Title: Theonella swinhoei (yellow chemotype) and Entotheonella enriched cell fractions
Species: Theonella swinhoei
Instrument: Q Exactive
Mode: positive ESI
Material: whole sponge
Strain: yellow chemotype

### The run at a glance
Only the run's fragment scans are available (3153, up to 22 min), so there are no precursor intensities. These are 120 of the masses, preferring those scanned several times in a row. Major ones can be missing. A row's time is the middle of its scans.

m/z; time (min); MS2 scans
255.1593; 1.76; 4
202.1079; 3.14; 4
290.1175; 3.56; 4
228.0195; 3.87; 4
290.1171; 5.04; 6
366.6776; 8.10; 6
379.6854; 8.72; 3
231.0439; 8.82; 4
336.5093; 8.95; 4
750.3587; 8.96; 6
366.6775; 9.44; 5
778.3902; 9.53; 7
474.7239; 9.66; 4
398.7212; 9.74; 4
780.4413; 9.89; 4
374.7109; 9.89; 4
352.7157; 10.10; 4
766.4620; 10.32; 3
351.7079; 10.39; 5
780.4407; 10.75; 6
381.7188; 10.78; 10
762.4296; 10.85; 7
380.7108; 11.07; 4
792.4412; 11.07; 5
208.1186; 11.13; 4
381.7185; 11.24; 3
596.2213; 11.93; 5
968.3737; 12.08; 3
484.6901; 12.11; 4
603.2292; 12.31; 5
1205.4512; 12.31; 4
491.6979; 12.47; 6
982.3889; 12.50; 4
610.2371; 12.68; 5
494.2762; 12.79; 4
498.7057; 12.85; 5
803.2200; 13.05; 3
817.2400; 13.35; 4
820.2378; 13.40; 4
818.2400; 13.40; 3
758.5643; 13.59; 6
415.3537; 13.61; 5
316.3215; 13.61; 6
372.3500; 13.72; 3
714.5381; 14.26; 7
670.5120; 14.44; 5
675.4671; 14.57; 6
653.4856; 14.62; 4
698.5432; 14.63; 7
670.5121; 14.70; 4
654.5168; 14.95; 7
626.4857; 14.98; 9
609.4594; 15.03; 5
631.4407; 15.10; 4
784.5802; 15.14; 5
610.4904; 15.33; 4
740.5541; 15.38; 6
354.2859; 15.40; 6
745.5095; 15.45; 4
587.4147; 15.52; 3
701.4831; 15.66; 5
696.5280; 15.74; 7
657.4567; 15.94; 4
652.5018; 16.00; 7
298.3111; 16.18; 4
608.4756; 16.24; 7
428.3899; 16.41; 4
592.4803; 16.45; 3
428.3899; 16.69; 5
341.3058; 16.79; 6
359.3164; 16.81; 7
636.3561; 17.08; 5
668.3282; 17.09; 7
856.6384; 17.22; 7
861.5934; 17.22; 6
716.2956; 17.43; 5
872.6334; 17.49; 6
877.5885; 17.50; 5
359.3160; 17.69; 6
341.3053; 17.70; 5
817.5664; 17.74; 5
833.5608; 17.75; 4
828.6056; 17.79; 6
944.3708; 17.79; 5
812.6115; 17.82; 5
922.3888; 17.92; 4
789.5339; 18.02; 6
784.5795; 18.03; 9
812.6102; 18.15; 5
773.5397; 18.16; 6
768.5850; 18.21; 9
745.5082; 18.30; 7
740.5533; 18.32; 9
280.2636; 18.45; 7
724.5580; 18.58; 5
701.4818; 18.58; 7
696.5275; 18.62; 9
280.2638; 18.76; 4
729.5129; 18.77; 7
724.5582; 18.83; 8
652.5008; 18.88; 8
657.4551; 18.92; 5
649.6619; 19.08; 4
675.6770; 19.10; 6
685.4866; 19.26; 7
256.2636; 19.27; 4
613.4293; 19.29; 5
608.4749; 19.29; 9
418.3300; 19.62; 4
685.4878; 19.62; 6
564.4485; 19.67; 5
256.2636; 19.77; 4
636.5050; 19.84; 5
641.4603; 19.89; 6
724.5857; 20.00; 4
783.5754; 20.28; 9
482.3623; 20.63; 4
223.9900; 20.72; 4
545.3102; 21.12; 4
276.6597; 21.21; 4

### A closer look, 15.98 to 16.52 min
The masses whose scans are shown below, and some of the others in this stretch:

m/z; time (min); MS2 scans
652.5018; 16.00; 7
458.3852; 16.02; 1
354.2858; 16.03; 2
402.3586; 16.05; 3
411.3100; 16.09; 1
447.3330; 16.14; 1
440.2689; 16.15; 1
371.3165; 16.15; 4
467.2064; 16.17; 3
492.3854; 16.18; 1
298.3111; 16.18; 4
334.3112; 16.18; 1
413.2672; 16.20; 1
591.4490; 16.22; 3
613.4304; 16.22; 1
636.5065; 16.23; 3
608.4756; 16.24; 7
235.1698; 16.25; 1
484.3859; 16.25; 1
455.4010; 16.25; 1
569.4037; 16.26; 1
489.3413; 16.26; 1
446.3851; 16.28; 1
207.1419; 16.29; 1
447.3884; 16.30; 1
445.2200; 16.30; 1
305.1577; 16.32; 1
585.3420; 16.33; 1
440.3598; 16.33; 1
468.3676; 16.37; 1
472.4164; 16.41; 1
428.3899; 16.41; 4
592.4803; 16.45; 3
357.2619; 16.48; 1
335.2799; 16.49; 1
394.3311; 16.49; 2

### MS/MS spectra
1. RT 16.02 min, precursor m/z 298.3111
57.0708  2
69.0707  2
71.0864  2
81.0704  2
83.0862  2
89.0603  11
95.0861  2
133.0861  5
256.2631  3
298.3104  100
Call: Tentative composition C19H40NO+.

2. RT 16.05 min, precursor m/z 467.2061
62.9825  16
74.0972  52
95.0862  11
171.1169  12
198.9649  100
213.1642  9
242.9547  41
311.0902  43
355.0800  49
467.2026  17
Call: By mass alone: 171.1169 C13H15+, 95.0862 C7H11+, 74.0972 C4H12N+. Formula: undetermined. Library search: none.

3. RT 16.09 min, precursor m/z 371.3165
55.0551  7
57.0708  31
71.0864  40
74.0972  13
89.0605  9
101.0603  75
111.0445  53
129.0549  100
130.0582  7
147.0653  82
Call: Likely Di(2-ethylhexyl) adipate, CCCCC(CC)COC(=O)CCCCC(=O)OCC(CC)CCCC (C22H42O4, [M+H]+).
Structure candidates for C22H42O4 [M+H]+, most likely first: Di(2-ethylhexyl) adipate, CCCCC(CC)COC(=O)CCCCC(=O)OCC(CC)CCCC 0.88; something else 0.12
Assigned peaks: m/z 147.0653 C6H11O4+; m/z 129.0549 C6H9O3+; m/z 111.0445 C6H7O2+; m/z 101.0603 C5H9O2+; m/z 71.0864 C5H11+; m/z 57.0708 C4H9+ (piece *CCCC); m/z 55.0551 C4H7+

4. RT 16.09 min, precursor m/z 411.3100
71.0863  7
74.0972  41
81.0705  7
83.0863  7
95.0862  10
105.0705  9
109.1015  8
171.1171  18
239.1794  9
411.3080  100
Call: By mass alone: 171.1171 C13H15+, 109.1015 C8H13+, 105.0705 C8H9+, 95.0862 C7H11+, 83.0863 C6H11+, 81.0705 C6H9+, 74.0972 C4H12N+, 71.0863 C5H11+. Formula: undetermined. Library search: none.

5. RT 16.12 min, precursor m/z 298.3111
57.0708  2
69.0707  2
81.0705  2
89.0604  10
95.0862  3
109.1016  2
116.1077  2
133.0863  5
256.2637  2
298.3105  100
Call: Tentative composition C19H40NO+.
Assigned peaks: m/z 298.3105 C19H40NO+ precursor; m/z 256.2637 C16H34NO+ (C3H6 lost); m/z 116.1077 C6H14NO+; m/z 109.1016 C8H13+; m/z 95.0862 C7H11+; m/z 81.0705 C6H9+; m/z 69.0707 C5H9+; m/z 57.0708 C4H9+

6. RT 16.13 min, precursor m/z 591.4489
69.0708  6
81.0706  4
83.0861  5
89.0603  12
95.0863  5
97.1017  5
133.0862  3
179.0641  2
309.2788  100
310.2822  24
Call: Tentative composition C32H63O9+.
Assigned peaks: m/z 309.2788 C20H37O2+; m/z 97.1017 C7H13+; m/z 95.0863 C7H11+; m/z 83.0861 C6H11+; m/z 69.0708 C5H9+

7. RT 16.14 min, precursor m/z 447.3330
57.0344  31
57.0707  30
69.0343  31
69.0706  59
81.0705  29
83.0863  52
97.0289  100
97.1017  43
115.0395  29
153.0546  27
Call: Tentative composition C24H47O7+.
Assigned peaks: m/z 153.0546 C8H9O3+; m/z 115.0395 C5H7O3+; m/z 97.1017 C7H13+; m/z 97.0289 C5H5O2+; m/z 83.0863 C6H11+; m/z 81.0705 C6H9+; m/z 69.0706 C5H9+; m/z 69.0343 C4H5O+; m/z 57.0707 C4H9+; m/z 57.0344 C3H5O+

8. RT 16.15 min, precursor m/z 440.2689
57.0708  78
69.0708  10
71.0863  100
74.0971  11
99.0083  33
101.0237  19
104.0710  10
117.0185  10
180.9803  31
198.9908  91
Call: Composition C20H42NO7S+; not identified further.
Assigned peaks: m/z 198.9908 C4H7O7S+; m/z 180.9803 C4H5O6S+; m/z 117.0185 C4H5O4+; m/z 101.0237 C4H5O3+; m/z 99.0083 C4H3O3+; m/z 71.0863 C5H11+; m/z 69.0708 C5H9+; m/z 57.0708 C4H9+

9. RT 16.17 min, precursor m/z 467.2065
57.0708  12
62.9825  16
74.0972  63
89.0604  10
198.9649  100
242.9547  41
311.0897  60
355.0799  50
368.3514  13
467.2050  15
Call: By mass alone: 89.0604 C4H9O2+, 74.0972 C4H12N+, 57.0708 C4H9+. Formula: undetermined. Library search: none.

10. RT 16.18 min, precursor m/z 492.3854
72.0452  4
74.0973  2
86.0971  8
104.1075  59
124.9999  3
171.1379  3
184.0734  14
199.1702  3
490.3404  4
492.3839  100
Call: Tentative formulas, best first: C33H50NO2+, score 0.71. If C33H50NO2+: peaks explained: 199.1702 C12H23O2+, 171.1379 C10H19O2+, 104.1075 C5H14NO+, 86.0971 C5H12N+, 74.0973 C4H12N+, 72.0452 C3H6NO+. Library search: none.

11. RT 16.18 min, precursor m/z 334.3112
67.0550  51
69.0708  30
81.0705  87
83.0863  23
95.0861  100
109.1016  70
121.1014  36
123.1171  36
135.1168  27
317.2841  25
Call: Composition C22H40NO+; not identified further.
Assigned peaks: m/z 317.2841 C22H37O+ (NH3 lost); m/z 135.1168 C10H15+; m/z 123.1171 C9H15+; m/z 121.1014 C9H13+; m/z 109.1016 C8H13+; m/z 95.0861 C7H11+; m/z 83.0863 C6H11+; m/z 81.0705 C6H9+; m/z 69.0708 C5H9+; m/z 67.0550 C5H7+

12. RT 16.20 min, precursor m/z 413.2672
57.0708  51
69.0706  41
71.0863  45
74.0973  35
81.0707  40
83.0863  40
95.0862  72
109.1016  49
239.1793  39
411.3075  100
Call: Tentative composition C24H38NaO4+. This scan alone may not settle the call.
Assigned peaks: m/z 239.1793 C18H23+; m/z 109.1016 C8H13+; m/z 95.0862 C7H11+; m/z 83.0863 C6H11+; m/z 81.0707 C6H9+; m/z 71.0863 C5H11+; m/z 69.0706 C5H9+; m/z 57.0708 C4H9+

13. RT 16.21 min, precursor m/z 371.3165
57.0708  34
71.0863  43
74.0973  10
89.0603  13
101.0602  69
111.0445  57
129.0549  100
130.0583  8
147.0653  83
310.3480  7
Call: Likely Di(2-ethylhexyl) adipate, CCCCC(CC)COC(=O)CCCCC(=O)OCC(CC)CCCC (C22H42O4, [M+H]+).
Structure candidates for C22H42O4 [M+H]+, most likely first: Di(2-ethylhexyl) adipate, CCCCC(CC)COC(=O)CCCCC(=O)OCC(CC)CCCC 0.88; something else 0.12
Assigned peaks: m/z 147.0653 C6H11O4+; m/z 129.0549 C6H9O3+; m/z 111.0445 C6H7O2+; m/z 101.0602 C5H9O2+; m/z 71.0863 C5H11+; m/z 57.0708 C4H9+ (piece *CCCC)

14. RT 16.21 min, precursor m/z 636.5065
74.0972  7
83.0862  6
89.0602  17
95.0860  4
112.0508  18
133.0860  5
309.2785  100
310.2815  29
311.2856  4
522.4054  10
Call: Likely formula C34H66O9 ([M+NH4]+, ion C34H70NO9+).

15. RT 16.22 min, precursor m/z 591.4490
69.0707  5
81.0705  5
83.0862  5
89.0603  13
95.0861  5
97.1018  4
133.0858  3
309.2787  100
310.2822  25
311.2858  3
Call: Tentative composition C32H63O9+.
Assigned peaks: m/z 309.2787 C20H37O2+; m/z 95.0861 C7H11+; m/z 83.0862 C6H11+; m/z 81.0705 C6H9+; m/z 69.0707 C5H9+

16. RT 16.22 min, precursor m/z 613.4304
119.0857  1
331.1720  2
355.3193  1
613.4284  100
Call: Tentative composition C32H62NaO9+. Another ion of the same compound would help confirm this.

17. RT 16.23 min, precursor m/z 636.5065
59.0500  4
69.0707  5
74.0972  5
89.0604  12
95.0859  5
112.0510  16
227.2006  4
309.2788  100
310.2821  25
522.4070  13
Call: Likely formula C34H66O9 ([M+NH4]+, ion C34H70NO9+).
Structure candidates for C34H66O9 [M+NH4]+, most likely first: CCCCCCCCC=CCCCCCCCC(=O)OCCOCCOCCOCCOCCOCCOCCOCC (in silico) 0.20; something else 0.80
Assigned peaks: m/z 309.2788 C20H37O2+; m/z 95.0859 C7H11+; m/z 69.0707 C5H9+; m/z 59.0500 C3H7O+

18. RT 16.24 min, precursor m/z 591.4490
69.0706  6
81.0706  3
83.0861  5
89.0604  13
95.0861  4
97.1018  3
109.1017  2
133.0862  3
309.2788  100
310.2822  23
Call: Tentative composition C32H63O9+.
Assigned peaks: m/z 309.2788 C20H37O2+; m/z 95.0861 C7H11+; m/z 83.0861 C6H11+; m/z 69.0706 C5H9+

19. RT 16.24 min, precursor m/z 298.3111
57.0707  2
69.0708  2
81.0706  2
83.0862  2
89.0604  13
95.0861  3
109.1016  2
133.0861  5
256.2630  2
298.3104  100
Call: Tentative composition C19H40NO+.

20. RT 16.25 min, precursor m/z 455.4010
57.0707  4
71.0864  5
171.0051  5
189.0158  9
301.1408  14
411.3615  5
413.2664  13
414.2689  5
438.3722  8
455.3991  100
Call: By mass alone: 71.0864 C5H11+, 57.0707 C4H9+. Formula: undetermined. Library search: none.

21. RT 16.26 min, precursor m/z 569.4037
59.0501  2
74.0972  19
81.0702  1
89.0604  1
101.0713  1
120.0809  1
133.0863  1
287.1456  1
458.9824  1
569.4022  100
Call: By mass alone: 89.0604 C4H9O2+, 74.0972 C4H12N+. Formula: undetermined. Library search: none.

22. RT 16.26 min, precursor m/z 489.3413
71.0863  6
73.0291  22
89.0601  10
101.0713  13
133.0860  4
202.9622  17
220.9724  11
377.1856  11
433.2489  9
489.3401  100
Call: Tentative composition C24H50NaO8+. Another ion of the same compound would help confirm this.

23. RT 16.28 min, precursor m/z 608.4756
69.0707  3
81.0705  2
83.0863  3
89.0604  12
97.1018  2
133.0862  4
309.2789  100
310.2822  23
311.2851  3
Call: Likely formula C32H62O9 ([M+NH4]+, ion C32H66NO9+).
Structure candidates for C32H62O9 [M+NH4]+, most likely first: CCCCCCCCC=CCCCCCCCC(=O)OCCOCCOCCOCCOCCOCCOCCO (in silico) 0.17; something else 0.83
Assigned peaks: m/z 309.2789 C20H37O2+

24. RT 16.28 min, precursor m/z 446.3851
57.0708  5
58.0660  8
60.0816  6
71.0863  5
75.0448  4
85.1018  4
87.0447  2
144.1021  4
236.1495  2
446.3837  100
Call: Composition C25H52NO5+; not identified further.
Assigned peaks: m/z 446.3837 C25H52NO5+ precursor; m/z 236.1495 C10H22NO5+; m/z 144.1021 C7H14NO2+; m/z 87.0447 C4H7O2+; m/z 85.1018 C6H13+; m/z 75.0448 C3H7O2+; m/z 71.0863 C5H11+; m/z 60.0816 C3H10N+; m/z 58.0660 C3H8N+; m/z 57.0708 C4H9+

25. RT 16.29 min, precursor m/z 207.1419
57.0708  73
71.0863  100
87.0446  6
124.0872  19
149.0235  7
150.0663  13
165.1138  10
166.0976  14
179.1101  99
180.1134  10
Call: Likely formula C10H22O2S ([M+H]+, ion C10H23O2S+).
Structure candidates for C10H22O2S [M+H]+, most likely first: 1-ethylsulfonyloctane, CCCCCCCCS(=O)(=O)CC (in silico) 0.09; CCCCCCCCS(=O)OCC (in silico) 0.05; something else 0.86
Assigned peaks: m/z 179.1101 C8H19O2S+ (C2H4 lost); m/z 87.0446 C4H7O2+; m/z 71.0863 C5H11+; m/z 57.0708 C4H9+

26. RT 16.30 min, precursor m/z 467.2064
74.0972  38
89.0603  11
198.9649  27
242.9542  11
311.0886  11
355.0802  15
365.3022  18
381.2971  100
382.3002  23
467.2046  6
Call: By mass alone: 89.0603 C4H9O2+, 74.0972 C4H12N+. Formula: undetermined. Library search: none.

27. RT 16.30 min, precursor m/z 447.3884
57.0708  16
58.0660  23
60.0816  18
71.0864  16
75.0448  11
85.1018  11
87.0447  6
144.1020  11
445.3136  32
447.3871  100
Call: Tentative composition C25H52NO5+. What was isolated is the M+1 isotope of that ion.

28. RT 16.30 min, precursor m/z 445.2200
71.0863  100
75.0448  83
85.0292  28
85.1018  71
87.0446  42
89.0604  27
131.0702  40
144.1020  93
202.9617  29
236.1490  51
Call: By mass alone: 89.0604 C4H9O2+, 87.0446 C4H7O2+, 85.1018 C6H13+, 85.0292 C4H5O2+, 75.0448 C3H7O2+, 71.0863 C5H11+. Commonly read as 89.0604 (polyethylene glycol unit), though other structures fit. Tentative formulas, best first: C20H33N2O9+, score 0.09. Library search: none.

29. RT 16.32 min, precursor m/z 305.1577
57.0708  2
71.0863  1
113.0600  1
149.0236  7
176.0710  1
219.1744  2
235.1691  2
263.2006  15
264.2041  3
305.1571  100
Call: By mass alone: 113.0600 C6H9O2+, 71.0863 C5H11+, 57.0708 C4H9+. Formula: undetermined. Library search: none.

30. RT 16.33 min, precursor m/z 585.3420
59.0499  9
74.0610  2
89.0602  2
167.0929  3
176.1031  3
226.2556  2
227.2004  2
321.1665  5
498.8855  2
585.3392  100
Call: By mass alone: 89.0602 C4H9O2+, 74.0610 C3H8NO+, 59.0499 C3H7O+. Commonly read as 89.0602 (polyethylene glycol unit), though other structures fit. Formula: undetermined. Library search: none.

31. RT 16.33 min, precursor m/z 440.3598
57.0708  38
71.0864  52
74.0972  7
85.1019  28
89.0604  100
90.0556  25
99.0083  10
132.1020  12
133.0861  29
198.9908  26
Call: Composition C22H50NO7+; not identified further. Class: Organooxygen compounds.
Assigned peaks: m/z 133.0861 C6H13O3+; m/z 99.0083 C4H3O3+; m/z 89.0604 C4H9O2+; m/z 85.1019 C6H13+; m/z 71.0864 C5H11+; m/z 57.0708 C4H9+

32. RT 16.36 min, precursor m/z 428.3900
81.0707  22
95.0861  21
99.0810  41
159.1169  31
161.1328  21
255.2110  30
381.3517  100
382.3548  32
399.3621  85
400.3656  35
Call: Tentative formulas, best first: C29H50NO+, score 0.88. If right, neutral C29H49NO, [M+H]+. If C29H50NO+: assigned product ions: 399.3621 C28H47O+, 381.3517 C28H45+, 255.2110 C19H27+, 161.1328 C12H17+, 159.1169 C12H15+, 99.0810 C6H11O+, 95.0861 C7H11+, 81.0707 C6H9+. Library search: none.

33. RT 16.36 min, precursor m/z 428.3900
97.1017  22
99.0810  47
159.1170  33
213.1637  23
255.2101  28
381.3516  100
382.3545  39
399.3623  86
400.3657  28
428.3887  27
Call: Tentative formulas, best first: C29H50NO+, score 0.76. If right, neutral C29H49NO, [M+H]+. If C29H50NO+: assigned product ions: 399.3623 C28H47O+, 381.3516 C28H45+, 213.1637 C16H21+, 159.1170 C12H15+, 99.0810 C6H11O+, 97.1017 C7H13+. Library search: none.

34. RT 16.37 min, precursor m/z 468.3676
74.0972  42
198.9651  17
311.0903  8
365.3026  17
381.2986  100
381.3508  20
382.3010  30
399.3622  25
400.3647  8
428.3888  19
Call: By mass alone: 74.0972 C4H12N+. Formula: undetermined. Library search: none.

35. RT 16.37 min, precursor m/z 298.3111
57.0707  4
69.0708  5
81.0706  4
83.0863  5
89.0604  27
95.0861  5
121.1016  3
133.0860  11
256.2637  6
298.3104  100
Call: Tentative composition C19H40NO+.
Assigned peaks: m/z 298.3104 C19H40NO+ precursor; m/z 256.2637 C16H34NO+ (C3H6 lost); m/z 121.1016 C9H13+; m/z 95.0861 C7H11+; m/z 83.0863 C6H11+; m/z 81.0706 C6H9+; m/z 69.0708 C5H9+; m/z 57.0707 C4H9+

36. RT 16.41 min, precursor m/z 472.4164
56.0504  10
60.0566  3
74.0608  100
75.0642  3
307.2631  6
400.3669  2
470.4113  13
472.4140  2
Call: Tentative formulas, best first: C31H54NO2+, score 0.75. If right, neutral C31H53NO2, [M+H]+. If C31H54NO2+: peaks explained: 307.2631 C20H35O2+, 74.0608 C3H8NO+, 56.0504 C3H6N+. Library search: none.

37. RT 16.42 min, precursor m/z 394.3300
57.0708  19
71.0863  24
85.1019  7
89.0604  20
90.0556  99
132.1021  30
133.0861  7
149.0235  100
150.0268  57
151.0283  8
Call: Composition C24H44NO3+; not identified further.
Assigned peaks: m/z 132.1021 C6H14NO2+; m/z 90.0556 C3H8NO2+; m/z 85.1019 C6H13+; m/z 71.0863 C5H11+; m/z 57.0708 C4H9+

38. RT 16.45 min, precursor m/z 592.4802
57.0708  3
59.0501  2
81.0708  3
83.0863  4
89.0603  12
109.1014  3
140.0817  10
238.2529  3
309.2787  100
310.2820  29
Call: Likely formula C32H62O8 ([M+NH4]+, ion C32H66NO8+).
Structure candidates for C32H62O8 [M+NH4]+, most likely first: CCCCCCCCC=CCCCCCCCC(=O)OCCOCCOCCOCCOCCOCCOCC (in silico) 0.20; something else 0.80
Assigned peaks: m/z 309.2787 C20H37O2+

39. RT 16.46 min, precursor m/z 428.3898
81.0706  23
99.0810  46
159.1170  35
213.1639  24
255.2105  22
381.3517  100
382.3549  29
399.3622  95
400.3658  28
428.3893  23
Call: Tentative formulas, best first: C29H50NO+, score 0.84. If right, neutral C29H49NO, [M+H]+. If C29H50NO+: assigned product ions: 399.3622 C28H47O+, 381.3517 C28H45+, 213.1639 C16H21+, 159.1170 C12H15+, 99.0810 C6H11O+, 81.0706 C6H9+. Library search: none.

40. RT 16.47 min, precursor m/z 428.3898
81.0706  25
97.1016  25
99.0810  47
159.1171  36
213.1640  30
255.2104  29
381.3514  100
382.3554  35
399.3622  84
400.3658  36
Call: Tentative formulas, best first: C29H50NO+, score 0.73. If right, neutral C29H49NO, [M+H]+. If C29H50NO+: assigned product ions: 399.3622 C28H47O+, 381.3514 C28H45+, 213.1640 C16H21+, 159.1171 C12H15+, 99.0810 C6H11O+, 97.1016 C7H13+, 81.0706 C6H9+. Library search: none.

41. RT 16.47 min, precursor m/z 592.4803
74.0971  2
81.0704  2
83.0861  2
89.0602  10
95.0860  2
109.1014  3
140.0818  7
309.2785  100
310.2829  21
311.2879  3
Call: Likely formula C32H62O8 ([M+NH4]+, ion C32H66NO8+).

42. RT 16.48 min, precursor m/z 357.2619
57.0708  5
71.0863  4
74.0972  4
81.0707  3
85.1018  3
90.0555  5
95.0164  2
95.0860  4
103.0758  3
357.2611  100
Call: Likely formula C18H38O5 ([M+Na]+, ion C18H38NaO5+). Another ion of the same compound would help confirm this.
Assigned peaks: m/z 357.2611 C18H38NaO5+ precursor; m/z 103.0758 C5H11O2+; m/z 95.0860 C7H11+; m/z 85.1018 C6H13+; m/z 81.0707 C6H9+; m/z 71.0863 C5H11+; m/z 57.0708 C4H9+

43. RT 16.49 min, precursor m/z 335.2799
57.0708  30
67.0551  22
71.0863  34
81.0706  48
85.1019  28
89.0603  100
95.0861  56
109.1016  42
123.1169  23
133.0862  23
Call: Elutes with scan 42, and the two masses fit one molecule, C18H38O5, as [M+Na]+ there and [M+H]+ here. That would make the ion C18H39O5+.
Structure candidates for C18H38O5 [M+H]+, most likely first: 2-[2-[2-(2-decoxyethoxy)ethoxy]ethoxy]ethanol, CCCCCCCCCCOCCOCCOCCOCCO 0.22; something else 0.78
Assigned peaks: m/z 123.1169 C9H15+; m/z 109.1016 C8H13+; m/z 95.0861 C7H11+; m/z 85.1019 C6H13+; m/z 81.0706 C6H9+; m/z 71.0863 C5H11+; m/z 67.0551 C5H7+; m/z 57.0708 C4H9+

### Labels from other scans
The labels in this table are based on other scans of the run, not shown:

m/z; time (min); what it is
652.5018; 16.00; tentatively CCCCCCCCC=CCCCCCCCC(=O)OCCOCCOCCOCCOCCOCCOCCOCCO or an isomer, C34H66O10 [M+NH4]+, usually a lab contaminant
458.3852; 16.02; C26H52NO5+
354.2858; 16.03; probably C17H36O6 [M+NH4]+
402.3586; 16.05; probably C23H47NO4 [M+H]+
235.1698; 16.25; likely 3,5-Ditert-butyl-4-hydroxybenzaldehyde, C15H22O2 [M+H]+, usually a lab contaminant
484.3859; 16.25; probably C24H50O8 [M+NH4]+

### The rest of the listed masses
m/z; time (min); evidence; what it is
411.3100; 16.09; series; likely a PEG-type polymer or detergent, in a series with steps of C2H4O
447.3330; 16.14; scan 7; tentatively C24H47O7+
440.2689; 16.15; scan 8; C20H42NO7S+
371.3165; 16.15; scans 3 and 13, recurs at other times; likely Di(2-ethylhexyl) adipate, C22H42O4 [M+H]+, usually a lab contaminant (perhaps background, or a peak's tail)
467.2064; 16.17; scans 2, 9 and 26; unassigned
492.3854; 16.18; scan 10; unassigned
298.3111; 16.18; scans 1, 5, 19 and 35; tentatively C19H40NO+
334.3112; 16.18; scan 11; C22H40NO+
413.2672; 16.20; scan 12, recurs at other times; tentatively C24H38NaO4+ (perhaps background, or a peak's tail)
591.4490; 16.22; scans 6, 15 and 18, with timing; probably [M+H]+ of the molecule that gives 608.4756 (C32H62O9)
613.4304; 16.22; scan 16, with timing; probably [M+Na]+ of the molecule that gives 608.4756 (C32H62O9)
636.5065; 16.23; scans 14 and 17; probably C34H66O9 [M+NH4]+
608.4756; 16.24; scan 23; probably C32H62O9 [M+NH4]+
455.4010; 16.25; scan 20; unassigned
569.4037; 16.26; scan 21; unassigned
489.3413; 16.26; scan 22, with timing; probably [M+Na]+ of the molecule that gives 484.3859 (C24H50O8)
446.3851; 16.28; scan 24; C25H52NO5+
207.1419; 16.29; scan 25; probably C10H22O2S [M+H]+
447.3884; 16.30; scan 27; perhaps an isotope peak of C25H52NO5+
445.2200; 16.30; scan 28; unassigned
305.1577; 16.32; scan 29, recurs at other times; unassigned (perhaps background, or a peak's tail)
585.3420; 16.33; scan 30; unassigned
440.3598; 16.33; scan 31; C22H50NO7+
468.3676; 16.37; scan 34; unassigned
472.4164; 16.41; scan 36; unassigned
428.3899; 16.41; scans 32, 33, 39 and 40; unassigned
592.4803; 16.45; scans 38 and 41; probably C32H62O8 [M+NH4]+
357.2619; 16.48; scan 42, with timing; probably [M+Na]+ of the molecule that gives 335.2799 (C18H38O5)
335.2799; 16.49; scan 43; probably C18H38O5 [M+H]+
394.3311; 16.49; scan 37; C24H44NO3+

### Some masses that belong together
- At 16.24 min, 3 masses probably come from one molecule, C32H62O9: 608.4756 [M+NH4]+, 591.4490 [M+H]+ and 613.4304 [M+Na]+.
- At 16.25 min, 2 masses probably come from one molecule, C24H50O8: 484.3859 [M+NH4]+ and 489.3413 [M+Na]+.
- At 16.49 min, 2 masses probably come from one molecule, C18H38O5: 335.2799 [M+H]+ and 357.2619 [M+Na]+.